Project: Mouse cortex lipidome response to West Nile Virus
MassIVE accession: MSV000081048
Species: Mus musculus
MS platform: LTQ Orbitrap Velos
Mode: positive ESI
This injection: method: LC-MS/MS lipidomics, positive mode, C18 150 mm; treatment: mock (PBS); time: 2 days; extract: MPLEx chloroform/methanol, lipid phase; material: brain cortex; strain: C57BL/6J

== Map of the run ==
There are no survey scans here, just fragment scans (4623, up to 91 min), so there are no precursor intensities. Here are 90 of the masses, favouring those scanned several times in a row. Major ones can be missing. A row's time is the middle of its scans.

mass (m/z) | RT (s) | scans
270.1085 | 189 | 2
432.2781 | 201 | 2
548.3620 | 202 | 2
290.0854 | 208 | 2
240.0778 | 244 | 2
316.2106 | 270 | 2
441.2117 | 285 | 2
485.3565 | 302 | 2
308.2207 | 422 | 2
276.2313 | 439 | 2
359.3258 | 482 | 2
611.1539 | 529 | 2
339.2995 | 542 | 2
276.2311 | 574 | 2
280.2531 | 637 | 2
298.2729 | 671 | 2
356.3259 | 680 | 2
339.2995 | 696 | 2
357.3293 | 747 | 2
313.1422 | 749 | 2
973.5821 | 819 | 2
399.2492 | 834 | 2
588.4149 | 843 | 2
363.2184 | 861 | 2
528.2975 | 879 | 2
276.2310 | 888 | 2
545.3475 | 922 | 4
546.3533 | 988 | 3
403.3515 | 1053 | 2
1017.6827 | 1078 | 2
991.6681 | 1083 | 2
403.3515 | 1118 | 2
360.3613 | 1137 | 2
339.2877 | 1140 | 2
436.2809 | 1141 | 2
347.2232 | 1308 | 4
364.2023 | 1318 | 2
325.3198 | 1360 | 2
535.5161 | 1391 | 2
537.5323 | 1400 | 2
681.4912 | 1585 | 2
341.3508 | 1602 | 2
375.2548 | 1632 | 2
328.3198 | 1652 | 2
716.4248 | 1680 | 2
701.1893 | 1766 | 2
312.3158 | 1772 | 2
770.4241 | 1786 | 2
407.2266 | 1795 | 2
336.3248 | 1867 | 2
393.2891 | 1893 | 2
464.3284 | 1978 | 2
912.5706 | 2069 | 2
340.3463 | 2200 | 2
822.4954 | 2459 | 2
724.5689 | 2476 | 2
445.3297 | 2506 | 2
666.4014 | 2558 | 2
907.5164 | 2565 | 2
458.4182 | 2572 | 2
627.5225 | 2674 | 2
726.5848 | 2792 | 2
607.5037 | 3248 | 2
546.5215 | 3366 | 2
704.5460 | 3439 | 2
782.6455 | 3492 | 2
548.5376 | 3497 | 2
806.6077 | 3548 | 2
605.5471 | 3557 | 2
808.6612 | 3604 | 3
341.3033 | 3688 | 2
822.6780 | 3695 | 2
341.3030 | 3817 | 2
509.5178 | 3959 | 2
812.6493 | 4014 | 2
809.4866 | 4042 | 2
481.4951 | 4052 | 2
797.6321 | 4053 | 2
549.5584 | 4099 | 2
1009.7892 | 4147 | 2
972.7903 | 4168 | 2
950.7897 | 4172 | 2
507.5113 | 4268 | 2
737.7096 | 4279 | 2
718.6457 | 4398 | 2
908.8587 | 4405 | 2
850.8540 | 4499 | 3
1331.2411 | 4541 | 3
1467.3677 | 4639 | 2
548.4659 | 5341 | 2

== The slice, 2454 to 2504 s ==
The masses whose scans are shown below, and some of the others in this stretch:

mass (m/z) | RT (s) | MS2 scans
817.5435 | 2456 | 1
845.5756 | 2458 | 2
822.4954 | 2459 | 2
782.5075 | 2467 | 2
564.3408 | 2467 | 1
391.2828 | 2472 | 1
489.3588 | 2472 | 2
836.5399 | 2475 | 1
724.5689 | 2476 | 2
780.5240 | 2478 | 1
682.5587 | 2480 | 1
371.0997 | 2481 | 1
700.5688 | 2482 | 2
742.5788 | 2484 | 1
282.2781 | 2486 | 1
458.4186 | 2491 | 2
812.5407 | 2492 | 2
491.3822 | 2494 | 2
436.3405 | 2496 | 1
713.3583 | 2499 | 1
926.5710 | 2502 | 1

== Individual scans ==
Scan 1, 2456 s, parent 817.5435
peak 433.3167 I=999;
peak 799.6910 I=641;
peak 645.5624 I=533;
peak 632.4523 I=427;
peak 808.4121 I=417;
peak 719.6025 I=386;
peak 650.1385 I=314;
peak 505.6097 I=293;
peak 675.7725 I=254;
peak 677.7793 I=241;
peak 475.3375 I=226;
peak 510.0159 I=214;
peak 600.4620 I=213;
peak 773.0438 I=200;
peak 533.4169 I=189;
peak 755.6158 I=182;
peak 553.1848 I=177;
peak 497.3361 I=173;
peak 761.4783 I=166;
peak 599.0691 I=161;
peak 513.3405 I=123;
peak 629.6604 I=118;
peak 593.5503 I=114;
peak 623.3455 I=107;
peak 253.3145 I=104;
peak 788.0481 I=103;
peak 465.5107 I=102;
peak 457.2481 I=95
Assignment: Tentative composition C48H73N4O7+. This ion alone may not settle the call.

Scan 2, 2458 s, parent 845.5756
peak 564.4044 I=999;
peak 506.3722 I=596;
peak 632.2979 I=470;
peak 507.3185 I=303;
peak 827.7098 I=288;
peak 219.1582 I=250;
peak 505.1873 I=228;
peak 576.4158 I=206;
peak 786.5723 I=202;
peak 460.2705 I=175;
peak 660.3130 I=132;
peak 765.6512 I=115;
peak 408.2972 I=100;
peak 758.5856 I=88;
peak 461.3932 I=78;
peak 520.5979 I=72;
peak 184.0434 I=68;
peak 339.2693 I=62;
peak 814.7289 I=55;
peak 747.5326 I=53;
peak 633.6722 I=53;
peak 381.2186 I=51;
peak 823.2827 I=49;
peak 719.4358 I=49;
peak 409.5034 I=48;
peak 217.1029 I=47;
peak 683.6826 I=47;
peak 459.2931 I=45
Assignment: Tentatively the lipid PC 40:9 (C48H78NO8P, [M+NH4]+). This scan alone may not settle the call.
Peak assignments: 219.1582: C11H23O4+ | 381.2186: C21H34O4P+ | 461.3932: C25H53N2O5+ | 505.1873: C25H32NO8P+• | 564.4044: C36H54NO4+ | 576.4158: C34H59NO4P+ | 719.4358: C39H64N2O8P+ | 758.5856: C46H81NO5P+ loss of C2HNO3

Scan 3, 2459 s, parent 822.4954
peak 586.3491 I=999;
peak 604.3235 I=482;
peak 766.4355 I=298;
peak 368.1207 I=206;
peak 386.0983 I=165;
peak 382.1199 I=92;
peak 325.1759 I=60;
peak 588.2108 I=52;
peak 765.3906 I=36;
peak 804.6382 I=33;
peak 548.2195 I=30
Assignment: C48H69N3NaO7+; most likely C48H69N3O7 as [M+Na]+. No structure assigned. This scan alone may not settle the call.
Peak assignments: 368.1207: C17H19N3NaO5+ | 766.4355: C44H61N3NaO7+ loss of C4H8
Possible structures for C48H69N3O7 [M+Na]+ (probability): CC(C)(C)c1cc(Cn2c(=O)n(Cc3cc(C(C)(C)C)c(O)c(C(C)(C)C)c3)c(=O)n(Cc3cc(C(C)(C)C)c(O)c(C(C)(C)CO)c3)c2=O)cc(C(C)(C)C)c1O (in silico), p=0.05 | CC(C)(C)c1cc(Cn2c(=O)n(Cc3cc(C(C)(C)C)c(O)c(C(C)(C)C)c3)c(=O)n(C(O)c3cc(C(C)(C)C)c(O)c(C(C)(C)C)c3)c2=O)cc(C(C)(C)C)c1O (in silico), p=0.03 | CC(C)(C)c1cc(Cn2c(=O)n(Cc3cc(C(C)(C)C)c(O)c(C(C)(C)C)c3)c(=O)n(Cc3cc(C(C)(C)C)c(O)c(C(C)(C)C)c3O)c2=O)cc(C(C)(C)C)c1O (in silico), p=0.03 | none of these, p=0.89

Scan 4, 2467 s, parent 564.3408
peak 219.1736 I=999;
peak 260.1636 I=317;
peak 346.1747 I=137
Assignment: Formula candidates: C33H46N3O5+ 0.45.

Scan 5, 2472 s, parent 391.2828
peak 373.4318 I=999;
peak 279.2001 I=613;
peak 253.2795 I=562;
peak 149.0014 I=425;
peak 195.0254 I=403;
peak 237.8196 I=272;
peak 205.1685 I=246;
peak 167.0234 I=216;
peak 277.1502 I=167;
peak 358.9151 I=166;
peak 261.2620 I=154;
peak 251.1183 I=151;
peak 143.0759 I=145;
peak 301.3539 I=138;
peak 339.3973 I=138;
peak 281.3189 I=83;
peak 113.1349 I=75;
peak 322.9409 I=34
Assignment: Tentative composition C24H39O4+. This scan alone may not settle the call. Much of the strong signal is not assigned to this ion.

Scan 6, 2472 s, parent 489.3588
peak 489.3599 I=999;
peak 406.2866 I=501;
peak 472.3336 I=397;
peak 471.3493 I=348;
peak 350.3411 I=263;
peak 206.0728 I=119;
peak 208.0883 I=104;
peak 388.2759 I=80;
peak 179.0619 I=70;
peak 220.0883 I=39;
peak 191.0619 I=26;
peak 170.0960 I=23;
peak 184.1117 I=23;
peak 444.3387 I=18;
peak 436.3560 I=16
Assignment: Formula candidates: C30H50ClN2O+ 0.27. Neutral losses: NH3 to 472.3336, H2O to 471.3493.

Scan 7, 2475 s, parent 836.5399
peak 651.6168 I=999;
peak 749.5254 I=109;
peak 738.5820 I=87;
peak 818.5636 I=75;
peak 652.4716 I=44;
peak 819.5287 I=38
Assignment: Tentative composition C46H79NO10P+. This scan alone may not settle the call. Much of the strong signal is not assigned to this ion.

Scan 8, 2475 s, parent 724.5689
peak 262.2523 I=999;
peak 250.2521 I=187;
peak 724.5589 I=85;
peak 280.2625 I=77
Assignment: Tentatively the lipid HexCer 36:3;O2 (C42H77NO8, [M+H]+).
Peak assignments: 250.2521: C17H32N+ | 262.2523: C18H32N+ | 280.2625: C18H34NO+

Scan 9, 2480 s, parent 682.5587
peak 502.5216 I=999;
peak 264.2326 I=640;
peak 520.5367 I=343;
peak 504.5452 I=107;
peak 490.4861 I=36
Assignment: Reads as inorganic or metal-containing ion.

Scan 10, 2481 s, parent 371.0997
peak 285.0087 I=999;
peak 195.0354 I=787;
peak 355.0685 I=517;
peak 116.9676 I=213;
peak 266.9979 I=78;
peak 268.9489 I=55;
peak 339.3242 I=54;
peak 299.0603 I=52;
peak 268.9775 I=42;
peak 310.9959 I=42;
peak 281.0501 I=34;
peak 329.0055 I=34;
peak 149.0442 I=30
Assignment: Reads as siloxane background ion.

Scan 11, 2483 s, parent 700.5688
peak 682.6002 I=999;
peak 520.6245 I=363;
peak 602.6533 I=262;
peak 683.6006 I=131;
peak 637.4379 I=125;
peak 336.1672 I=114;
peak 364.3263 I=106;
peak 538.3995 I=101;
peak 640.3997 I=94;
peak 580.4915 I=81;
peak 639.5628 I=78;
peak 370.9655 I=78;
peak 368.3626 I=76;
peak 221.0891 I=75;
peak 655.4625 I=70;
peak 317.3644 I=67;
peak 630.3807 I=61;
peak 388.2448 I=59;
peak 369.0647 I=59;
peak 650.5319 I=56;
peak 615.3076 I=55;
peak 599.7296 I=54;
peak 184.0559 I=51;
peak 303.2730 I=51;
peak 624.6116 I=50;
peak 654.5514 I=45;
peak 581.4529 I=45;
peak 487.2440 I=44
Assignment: Tentative composition C40H78NO8+. This scan alone may not settle the call. Much of the strong signal is not assigned to this ion.

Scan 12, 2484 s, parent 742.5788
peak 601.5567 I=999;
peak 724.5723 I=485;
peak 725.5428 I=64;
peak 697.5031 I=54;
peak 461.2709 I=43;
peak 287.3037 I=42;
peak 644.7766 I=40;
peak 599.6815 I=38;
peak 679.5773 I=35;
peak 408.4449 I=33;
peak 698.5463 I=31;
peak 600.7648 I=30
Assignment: C42H80NO9+; most likely C42H79NO9 as [M+H]+. No structure assigned.
Peak assignments: 601.5567: C40H73O3+ | 724.5723: C42H78NO8+ loss of H2O

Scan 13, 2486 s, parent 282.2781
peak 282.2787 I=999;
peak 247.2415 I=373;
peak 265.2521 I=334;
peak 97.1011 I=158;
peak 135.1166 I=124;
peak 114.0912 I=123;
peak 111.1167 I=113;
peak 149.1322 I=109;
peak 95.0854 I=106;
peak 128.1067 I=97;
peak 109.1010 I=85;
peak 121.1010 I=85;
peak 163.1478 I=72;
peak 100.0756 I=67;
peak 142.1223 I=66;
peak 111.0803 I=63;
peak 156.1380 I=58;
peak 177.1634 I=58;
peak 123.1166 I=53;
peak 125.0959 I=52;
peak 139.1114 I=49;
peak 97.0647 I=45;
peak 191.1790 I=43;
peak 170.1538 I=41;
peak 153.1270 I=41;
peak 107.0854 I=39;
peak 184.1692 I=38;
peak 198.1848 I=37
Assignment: Tentatively the lipid FA 18:1 amide (C18H35NO, [M+H]+).
Peak assignments: 95.0854: C7H11+ | 97.0647: C6H9O+ | 97.1011: C7H13+ | 100.0756: C5H10NO+ | 107.0854: C8H11+ | 109.1010: C8H13+ | 111.0803: C7H11O+ | 111.1167: C8H15+ | 114.0912: C6H12NO+ | 121.1010: C9H13+ | 123.1166: C9H15+ | 125.0959: C8H13O+ | 128.1067: C7H14NO+ | 135.1166: C10H15+ | 139.1114: C9H15O+ | 142.1223: C8H16NO+ | 149.1322: C11H17+ | 153.1270: C10H17O+ | 156.1380: C9H18NO+ | 170.1538: C10H20NO+ | 184.1692: C11H22NO+ loss of C7H14 | 198.1848: C12H24NO+ loss of C6H12 | 247.2415: C18H31+ loss of H2O + NH3 | 265.2521: C18H33O+ loss of NH3 | 282.2787: C18H36NO+ precursor

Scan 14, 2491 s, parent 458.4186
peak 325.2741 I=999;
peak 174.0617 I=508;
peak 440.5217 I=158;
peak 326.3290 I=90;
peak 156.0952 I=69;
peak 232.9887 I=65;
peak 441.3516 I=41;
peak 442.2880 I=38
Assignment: Ion formula C27H56NO4+; adduct and structure open. This scan alone may not settle the call. Much of the strong signal is not assigned to this ion.

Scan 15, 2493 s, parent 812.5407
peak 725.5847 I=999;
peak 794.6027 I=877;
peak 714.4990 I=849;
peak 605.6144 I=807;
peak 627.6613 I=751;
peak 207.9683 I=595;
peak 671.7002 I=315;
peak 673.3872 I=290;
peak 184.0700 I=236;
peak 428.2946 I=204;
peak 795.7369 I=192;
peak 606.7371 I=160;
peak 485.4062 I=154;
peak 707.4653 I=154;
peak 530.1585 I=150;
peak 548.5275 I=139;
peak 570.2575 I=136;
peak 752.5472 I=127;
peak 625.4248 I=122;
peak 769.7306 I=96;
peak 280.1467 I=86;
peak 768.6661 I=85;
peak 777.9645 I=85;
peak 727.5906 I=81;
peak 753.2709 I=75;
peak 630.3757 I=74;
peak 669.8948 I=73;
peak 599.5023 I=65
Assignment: Tentative composition C44H79NO10P+.

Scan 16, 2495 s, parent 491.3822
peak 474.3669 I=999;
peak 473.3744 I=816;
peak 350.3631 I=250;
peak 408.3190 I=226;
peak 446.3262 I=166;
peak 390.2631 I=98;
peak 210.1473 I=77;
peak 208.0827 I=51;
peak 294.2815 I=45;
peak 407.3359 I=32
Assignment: Tentative composition C29H51N2O4+.
Peak assignments: 390.2631: C23H36NO4+ | 446.3262: C27H44NO4+ loss of C2H7N | 473.3744: C29H49N2O3+ loss of H2O

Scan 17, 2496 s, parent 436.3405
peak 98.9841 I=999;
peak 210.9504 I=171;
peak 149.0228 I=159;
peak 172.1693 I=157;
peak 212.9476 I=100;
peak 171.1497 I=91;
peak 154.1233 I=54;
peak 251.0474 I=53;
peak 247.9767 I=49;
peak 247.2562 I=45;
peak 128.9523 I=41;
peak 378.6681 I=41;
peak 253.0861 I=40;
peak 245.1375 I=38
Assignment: Tentative composition C26H46NO4+. This scan alone may not settle the call. Much of the strong signal is not assigned to this ion.

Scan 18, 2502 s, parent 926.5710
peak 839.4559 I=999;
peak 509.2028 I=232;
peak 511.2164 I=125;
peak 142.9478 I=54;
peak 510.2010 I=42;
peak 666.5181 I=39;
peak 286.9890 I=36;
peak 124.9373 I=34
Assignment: Tentative composition C49H85NO13P+. This ion alone may not settle the call.

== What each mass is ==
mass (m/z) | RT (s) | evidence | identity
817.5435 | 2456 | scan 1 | tentatively C48H73N4O7+
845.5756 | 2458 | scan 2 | tentatively PC 40:9, C48H78NO8P [M+NH4]+
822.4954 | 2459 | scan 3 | probably C48H69N3O7 [M+Na]+
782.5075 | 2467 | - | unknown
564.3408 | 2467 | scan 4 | unknown
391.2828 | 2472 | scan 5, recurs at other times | tentatively C24H39O4+ (the spectrum may be mixed) (perhaps background, or a peak's tail)
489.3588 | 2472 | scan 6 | unknown
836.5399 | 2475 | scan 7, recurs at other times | tentatively C46H79NO10P+ (the spectrum may be mixed) (perhaps background, or a peak's tail)
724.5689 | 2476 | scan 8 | tentatively HexCer 36:3;O2, C42H77NO8 [M+H]+
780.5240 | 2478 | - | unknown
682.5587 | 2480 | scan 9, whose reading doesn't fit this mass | unknown
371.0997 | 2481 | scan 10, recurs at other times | probably a siloxane background ion (perhaps background, or a peak's tail)
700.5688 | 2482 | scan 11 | tentatively C40H78NO8+ (the spectrum may be mixed)
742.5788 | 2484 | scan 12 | probably C42H79NO9 [M+H]+
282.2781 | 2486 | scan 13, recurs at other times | tentatively FA 18:1 amide, C18H35NO [M+H]+, usually a lab contaminant (perhaps background, or a peak's tail)
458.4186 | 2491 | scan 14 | probably C27H56NO4+ (the spectrum may be mixed)
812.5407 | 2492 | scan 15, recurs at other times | tentatively C44H79NO10P+ (perhaps background, or a peak's tail)
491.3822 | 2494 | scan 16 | tentatively C29H51N2O4+
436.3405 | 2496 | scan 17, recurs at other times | tentatively C26H46NO4+ (the spectrum may be mixed) (perhaps background, or a peak's tail)
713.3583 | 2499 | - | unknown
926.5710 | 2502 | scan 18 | tentatively C49H85NO13P+